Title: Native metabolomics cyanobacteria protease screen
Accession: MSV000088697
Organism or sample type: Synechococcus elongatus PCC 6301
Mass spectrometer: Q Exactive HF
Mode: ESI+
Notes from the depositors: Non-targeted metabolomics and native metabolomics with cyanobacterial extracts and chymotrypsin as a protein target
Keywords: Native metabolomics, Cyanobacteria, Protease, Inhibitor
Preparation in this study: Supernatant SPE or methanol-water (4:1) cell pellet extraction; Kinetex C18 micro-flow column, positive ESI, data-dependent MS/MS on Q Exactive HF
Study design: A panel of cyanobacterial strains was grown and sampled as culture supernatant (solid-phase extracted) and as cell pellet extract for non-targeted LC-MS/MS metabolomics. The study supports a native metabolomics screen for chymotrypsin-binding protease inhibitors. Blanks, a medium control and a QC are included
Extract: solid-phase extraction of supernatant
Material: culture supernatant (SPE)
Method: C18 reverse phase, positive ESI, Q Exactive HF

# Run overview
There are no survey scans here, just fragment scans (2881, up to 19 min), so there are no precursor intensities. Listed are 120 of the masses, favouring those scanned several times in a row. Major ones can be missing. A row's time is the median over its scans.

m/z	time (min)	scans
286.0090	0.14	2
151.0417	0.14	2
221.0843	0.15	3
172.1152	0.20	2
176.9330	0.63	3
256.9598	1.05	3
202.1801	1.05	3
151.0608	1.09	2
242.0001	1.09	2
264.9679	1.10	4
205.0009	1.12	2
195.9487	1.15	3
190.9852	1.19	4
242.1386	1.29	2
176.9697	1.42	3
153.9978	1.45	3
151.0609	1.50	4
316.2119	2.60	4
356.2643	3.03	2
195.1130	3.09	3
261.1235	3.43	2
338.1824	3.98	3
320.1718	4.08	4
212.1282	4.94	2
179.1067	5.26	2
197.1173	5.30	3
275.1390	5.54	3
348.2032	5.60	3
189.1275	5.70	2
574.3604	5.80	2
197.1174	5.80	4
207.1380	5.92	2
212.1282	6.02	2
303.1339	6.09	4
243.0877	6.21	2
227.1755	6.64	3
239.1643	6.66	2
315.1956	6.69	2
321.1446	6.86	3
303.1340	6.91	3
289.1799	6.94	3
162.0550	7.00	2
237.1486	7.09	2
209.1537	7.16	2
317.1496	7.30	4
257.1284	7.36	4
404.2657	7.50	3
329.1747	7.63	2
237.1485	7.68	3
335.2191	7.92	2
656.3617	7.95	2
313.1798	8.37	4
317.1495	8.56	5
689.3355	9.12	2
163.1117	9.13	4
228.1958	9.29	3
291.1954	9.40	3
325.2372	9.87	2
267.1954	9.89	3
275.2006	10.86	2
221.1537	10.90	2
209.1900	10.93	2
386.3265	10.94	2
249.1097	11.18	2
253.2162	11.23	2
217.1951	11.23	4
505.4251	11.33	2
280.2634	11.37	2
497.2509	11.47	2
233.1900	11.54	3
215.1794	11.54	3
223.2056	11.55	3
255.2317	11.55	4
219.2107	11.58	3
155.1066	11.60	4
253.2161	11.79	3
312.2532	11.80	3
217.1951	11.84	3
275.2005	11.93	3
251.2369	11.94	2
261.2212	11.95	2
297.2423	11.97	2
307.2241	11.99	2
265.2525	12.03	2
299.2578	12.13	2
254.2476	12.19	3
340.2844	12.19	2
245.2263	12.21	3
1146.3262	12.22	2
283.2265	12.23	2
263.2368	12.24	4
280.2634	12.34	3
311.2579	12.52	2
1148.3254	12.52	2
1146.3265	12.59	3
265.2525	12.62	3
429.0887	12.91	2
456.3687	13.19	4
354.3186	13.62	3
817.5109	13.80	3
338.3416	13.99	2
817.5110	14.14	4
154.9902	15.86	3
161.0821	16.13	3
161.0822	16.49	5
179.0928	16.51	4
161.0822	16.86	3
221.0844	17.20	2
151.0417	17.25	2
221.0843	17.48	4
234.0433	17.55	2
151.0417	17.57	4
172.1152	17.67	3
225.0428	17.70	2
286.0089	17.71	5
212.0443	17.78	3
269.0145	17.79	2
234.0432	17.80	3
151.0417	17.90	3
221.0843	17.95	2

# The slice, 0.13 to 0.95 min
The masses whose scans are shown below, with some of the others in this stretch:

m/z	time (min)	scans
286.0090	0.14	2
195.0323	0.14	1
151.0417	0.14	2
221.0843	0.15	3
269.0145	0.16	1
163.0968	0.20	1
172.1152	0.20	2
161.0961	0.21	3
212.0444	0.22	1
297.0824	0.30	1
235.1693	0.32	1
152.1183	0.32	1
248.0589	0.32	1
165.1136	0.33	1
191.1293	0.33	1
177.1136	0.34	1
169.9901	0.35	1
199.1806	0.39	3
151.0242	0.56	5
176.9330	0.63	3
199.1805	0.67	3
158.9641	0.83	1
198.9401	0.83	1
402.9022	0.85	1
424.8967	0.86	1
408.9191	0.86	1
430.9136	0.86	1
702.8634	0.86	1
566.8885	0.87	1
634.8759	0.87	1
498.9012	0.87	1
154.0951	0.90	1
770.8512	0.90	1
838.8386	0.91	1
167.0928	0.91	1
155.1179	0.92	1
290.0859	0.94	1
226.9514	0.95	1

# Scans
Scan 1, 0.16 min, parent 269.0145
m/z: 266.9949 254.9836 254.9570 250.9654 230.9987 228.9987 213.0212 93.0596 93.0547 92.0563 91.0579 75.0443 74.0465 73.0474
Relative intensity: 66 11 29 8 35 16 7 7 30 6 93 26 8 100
No confident match or formula.

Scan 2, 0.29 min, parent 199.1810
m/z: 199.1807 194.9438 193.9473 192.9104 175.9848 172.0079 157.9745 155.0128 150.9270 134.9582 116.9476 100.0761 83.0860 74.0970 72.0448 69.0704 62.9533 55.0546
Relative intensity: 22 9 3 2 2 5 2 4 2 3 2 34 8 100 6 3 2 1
Ion C11H23N2O+, likely [M+H]+ of C11H22N2O; structure open. Confidence 0.94. Class: Organic carbonic acids and derivatives.
Assigned peaks:
  199.1807 precursor
  100.0761 C5H10NO+ loss of C6H13N
  83.0860 C6H11+
  74.0970 C4H12N+
  72.0448 C3H6NO+
Chance of each structure for C11H22N2O [M+H]+:
  3-cyclohexyl-1,1-diethylurea, CCN(CC)C(=O)NC1CCCCC1: 20%
  other: 80%

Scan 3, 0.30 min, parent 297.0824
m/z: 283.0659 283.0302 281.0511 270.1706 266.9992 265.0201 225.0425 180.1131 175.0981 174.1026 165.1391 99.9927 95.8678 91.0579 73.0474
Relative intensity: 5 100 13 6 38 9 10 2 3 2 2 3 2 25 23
Probably not a sample metabolite as such: iron adduct ion, FeC10H25O4S+. Confidence 0.68.

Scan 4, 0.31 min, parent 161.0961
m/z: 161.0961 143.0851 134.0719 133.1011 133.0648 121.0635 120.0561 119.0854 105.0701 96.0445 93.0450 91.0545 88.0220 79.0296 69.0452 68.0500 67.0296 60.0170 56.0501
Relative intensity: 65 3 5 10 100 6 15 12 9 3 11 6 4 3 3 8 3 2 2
Composition C11H13O+; not identified further. Confidence 1.00.
Assigned peaks:
  161.0961 precursor
  133.1011 C10H13+ loss of CO
  133.0648 C9H9O+ loss of C2H4
  119.0854 C9H11+ loss of C2H2O
  105.0701 C8H9+ loss of C3H4O
  91.0545 C7H7+ loss of C4H6O
Chance of each structure for C11H14O2 [M+H-H2O]+:
  3-(4-ethylphenyl)propanoic Acid, CCc1ccc(CCC(=O)O)cc1: 12%
  Ethyl 3-phenylpropionate, CCOC(=O)CCc1ccccc1: 6%
  other: 82%

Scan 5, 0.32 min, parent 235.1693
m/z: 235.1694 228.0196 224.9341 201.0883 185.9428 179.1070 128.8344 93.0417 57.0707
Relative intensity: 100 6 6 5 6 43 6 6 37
[M+H]+ of C15H22O2; best candidate, uncertain: 3,5-Ditert-butyl-4-hydroxybenzaldehyde, CC(C)(C)c1cc(C=O)cc(C(C)(C)C)c1O. Confidence 0.54.
Assigned peaks:
  235.1694 precursor
  179.1070 C11H15O2+ loss of C4H8
  57.0707 C4H9+
Chance of each structure for C15H22O2 [M+H]+:
  3,5-Ditert-butyl-4-hydroxybenzaldehyde, CC(C)(C)c1cc(C=O)cc(C(C)(C)C)c1O: 54%
  3,5-Di-tert-butylsalicylaldehyde, CC(C)(C)c1cc(C=O)c(O)c(C(C)(C)C)c1: 9%
  other: 37%

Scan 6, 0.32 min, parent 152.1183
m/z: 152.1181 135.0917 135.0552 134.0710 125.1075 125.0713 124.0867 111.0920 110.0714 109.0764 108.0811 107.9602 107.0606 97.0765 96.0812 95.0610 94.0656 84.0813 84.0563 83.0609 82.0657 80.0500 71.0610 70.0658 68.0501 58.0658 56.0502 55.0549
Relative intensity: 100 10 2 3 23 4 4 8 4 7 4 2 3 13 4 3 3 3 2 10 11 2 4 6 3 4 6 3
Composition C8H14N3+; not identified further. Confidence 0.99.
Assigned peaks:
  152.1181 precursor
  135.0917 C8H11N2+ loss of NH3
  125.1075 C7H13N2+ loss of HCN
  124.0867 C6H10N3+ loss of C2H4
  111.0920 C6H11N2+ loss of C2H3N
  110.0714 C5H8N3+ loss of C3H6
  109.0764 C6H9N2+ loss of C2H5N
  108.0811 C7H10N+ loss of CH4N2
  107.0606 C6H7N2+ loss of C2H7N
  97.0765 C5H9N2+ loss of C3H5N
  96.0812 C6H10N+ loss of C2H4N2
  95.0610 C5H7N2+ loss of C3H7N
  94.0656 C6H8N+ loss of C2H6N2
  84.0813 C5H10N+ loss of C3H4N2
  84.0563 C3H6N3+ loss of C5H8
  83.0609 C4H7N2+ loss of C4H7N
  82.0657 C5H8N+ loss of C3H6N2
  80.0500 C5H6N+ loss of C3H8N2
  71.0610 C3H7N2+ loss of C5H7N
  70.0658 C4H8N+ loss of C4H6N2
  68.0501 C4H6N+ loss of C4H8N2
  58.0658 C3H8N+ loss of C5H6N2
  56.0502 C3H6N+ loss of C5H8N2
  55.0549 C4H7+ loss of C4H7N3

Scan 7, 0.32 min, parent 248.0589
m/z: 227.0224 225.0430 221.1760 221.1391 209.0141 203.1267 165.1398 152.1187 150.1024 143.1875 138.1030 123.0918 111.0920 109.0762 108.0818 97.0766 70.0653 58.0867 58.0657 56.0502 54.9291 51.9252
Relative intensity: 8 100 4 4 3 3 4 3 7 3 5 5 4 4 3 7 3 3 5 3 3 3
Likely siloxane background ion. Confidence 0.95.

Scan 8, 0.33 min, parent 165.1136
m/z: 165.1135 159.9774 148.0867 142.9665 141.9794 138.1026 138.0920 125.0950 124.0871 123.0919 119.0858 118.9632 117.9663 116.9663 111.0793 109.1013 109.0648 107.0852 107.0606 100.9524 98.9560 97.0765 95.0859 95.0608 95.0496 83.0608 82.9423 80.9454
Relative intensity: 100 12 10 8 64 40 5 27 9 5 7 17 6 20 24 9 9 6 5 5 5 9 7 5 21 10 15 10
Best ion formula, uncertain: C8H13N4+.

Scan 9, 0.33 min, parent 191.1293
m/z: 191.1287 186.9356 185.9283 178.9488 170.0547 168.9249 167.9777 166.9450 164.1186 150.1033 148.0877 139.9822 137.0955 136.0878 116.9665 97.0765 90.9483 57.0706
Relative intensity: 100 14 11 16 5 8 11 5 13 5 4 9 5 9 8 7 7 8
Best ion formula, uncertain: C10H15N4+. This spectrum alone may not be enough to confirm it.

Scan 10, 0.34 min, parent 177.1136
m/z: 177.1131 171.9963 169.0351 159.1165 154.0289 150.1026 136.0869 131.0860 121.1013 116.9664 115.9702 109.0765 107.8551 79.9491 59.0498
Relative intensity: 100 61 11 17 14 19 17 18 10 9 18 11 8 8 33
Precursor loses HCN to 150.1026. Fragments with one fitting formula: 150.1026 C8H12N3+, 136.0869 C7H10N3+, 131.0860 C10H11+, 121.1013 C9H13+, 109.0765 C6H9N2+, 59.0498 C3H7O+.

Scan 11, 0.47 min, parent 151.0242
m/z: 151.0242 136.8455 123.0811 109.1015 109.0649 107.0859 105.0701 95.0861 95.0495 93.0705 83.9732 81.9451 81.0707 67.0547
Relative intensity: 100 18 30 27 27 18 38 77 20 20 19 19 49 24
No confident match or formula.

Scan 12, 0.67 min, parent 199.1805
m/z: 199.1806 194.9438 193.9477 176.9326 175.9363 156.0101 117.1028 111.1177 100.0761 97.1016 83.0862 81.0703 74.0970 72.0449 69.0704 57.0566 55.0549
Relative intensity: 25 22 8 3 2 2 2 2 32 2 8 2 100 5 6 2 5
Ion C11H23N2O+, likely [M+H]+ of C11H22N2O; structure open. Confidence 0.94.
Assigned peaks:
  199.1806 precursor
  100.0761 C5H10NO+ loss of C6H13N
  83.0862 C6H11+
  74.0970 C4H12N+
  72.0449 C3H6NO+
  69.0704 C5H9+
  55.0549 C4H7+
Chance of each structure for C11H22N2O [M+H]+:
  3-cyclohexyl-1,1-diethylurea, CCN(CC)C(=O)NC1CCCCC1: 20%
  other: 80%

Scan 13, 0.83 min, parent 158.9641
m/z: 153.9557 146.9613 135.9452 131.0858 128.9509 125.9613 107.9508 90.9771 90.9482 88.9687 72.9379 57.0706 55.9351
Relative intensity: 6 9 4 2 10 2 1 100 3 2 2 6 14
Likely salt cluster ion. Confidence 0.80.

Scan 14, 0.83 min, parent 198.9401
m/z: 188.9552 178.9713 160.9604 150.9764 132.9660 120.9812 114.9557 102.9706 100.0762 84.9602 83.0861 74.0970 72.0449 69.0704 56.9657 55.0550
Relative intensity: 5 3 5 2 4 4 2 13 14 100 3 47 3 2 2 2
Likely inorganic or metal-containing ion. A better scan would help confirm this. Confidence 0.78.

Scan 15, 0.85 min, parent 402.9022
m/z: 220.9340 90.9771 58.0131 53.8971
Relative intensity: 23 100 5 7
Likely inorganic or metal-containing ion. Confidence 0.65.

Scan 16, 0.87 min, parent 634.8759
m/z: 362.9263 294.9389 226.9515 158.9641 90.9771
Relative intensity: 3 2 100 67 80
Likely salt cluster ion. Confidence 0.80.

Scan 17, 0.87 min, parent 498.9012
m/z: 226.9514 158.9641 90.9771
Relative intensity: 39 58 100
Likely salt cluster ion. Confidence 0.96.

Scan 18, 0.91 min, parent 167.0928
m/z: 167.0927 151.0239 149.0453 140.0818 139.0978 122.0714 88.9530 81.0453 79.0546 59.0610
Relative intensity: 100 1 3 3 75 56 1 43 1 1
Composition C7H11N4O+; not identified further. Confidence 1.00.
Assigned peaks:
  167.0927 precursor
  139.0978 C6H11N4+ loss of CO
  122.0714 C6H8N3+ loss of CH3NO
  81.0453 C4H5N2+ loss of C3H6N2O

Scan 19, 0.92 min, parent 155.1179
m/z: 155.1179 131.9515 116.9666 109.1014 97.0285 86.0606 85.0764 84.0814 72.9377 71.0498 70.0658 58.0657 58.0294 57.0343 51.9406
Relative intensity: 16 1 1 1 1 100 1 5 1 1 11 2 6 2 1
Composition C8H15N2O+; not identified further. Confidence 1.00.
Assigned peaks:
  155.1179 precursor
  86.0606 C4H8NO+ loss of C4H7N
  84.0814 C5H10N+ loss of C3H5NO
  70.0658 C4H8N+ loss of C4H7NO
  58.0294 C2H4NO+ loss of C6H11N

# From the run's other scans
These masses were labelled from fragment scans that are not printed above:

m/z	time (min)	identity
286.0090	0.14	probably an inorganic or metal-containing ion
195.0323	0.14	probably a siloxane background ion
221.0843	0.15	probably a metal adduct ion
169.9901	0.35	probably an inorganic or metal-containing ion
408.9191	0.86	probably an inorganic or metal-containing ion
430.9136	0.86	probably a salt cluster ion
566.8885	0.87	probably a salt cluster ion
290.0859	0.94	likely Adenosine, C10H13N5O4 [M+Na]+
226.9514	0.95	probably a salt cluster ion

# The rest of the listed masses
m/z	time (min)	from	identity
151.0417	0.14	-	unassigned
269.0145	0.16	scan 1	unassigned
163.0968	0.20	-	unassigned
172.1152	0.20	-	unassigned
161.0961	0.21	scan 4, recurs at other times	C11H13O+ (perhaps background, or a peak's tail)
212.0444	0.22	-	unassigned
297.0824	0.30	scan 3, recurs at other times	probably an iron adduct ion (perhaps background, or a peak's tail)
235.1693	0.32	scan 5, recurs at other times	tentatively 3,5-Ditert-butyl-4-hydroxybenzaldehyde, C15H22O2 [M+H]+, usually a lab contaminant (perhaps background, or a peak's tail)
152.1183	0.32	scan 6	C8H14N3+
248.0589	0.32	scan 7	probably a siloxane background ion
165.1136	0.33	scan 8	tentatively C8H13N4+
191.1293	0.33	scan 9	tentatively C10H15N4+
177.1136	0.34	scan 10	unassigned
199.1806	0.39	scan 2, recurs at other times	probably C11H22N2O [M+H]+ (perhaps background, or a peak's tail)
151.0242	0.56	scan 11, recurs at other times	unassigned (perhaps background, or a peak's tail)
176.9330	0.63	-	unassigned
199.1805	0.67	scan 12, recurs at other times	probably C11H22N2O [M+H]+ (perhaps background, or a peak's tail)
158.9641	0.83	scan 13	probably a salt cluster ion
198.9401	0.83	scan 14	probably an inorganic or metal-containing ion
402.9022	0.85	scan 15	probably an inorganic or metal-containing ion
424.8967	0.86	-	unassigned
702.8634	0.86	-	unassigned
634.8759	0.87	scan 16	probably a salt cluster ion
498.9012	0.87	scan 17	probably a salt cluster ion
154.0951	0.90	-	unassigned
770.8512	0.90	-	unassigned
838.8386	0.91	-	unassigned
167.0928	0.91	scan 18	C7H11N4O+
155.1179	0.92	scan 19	C8H15N2O+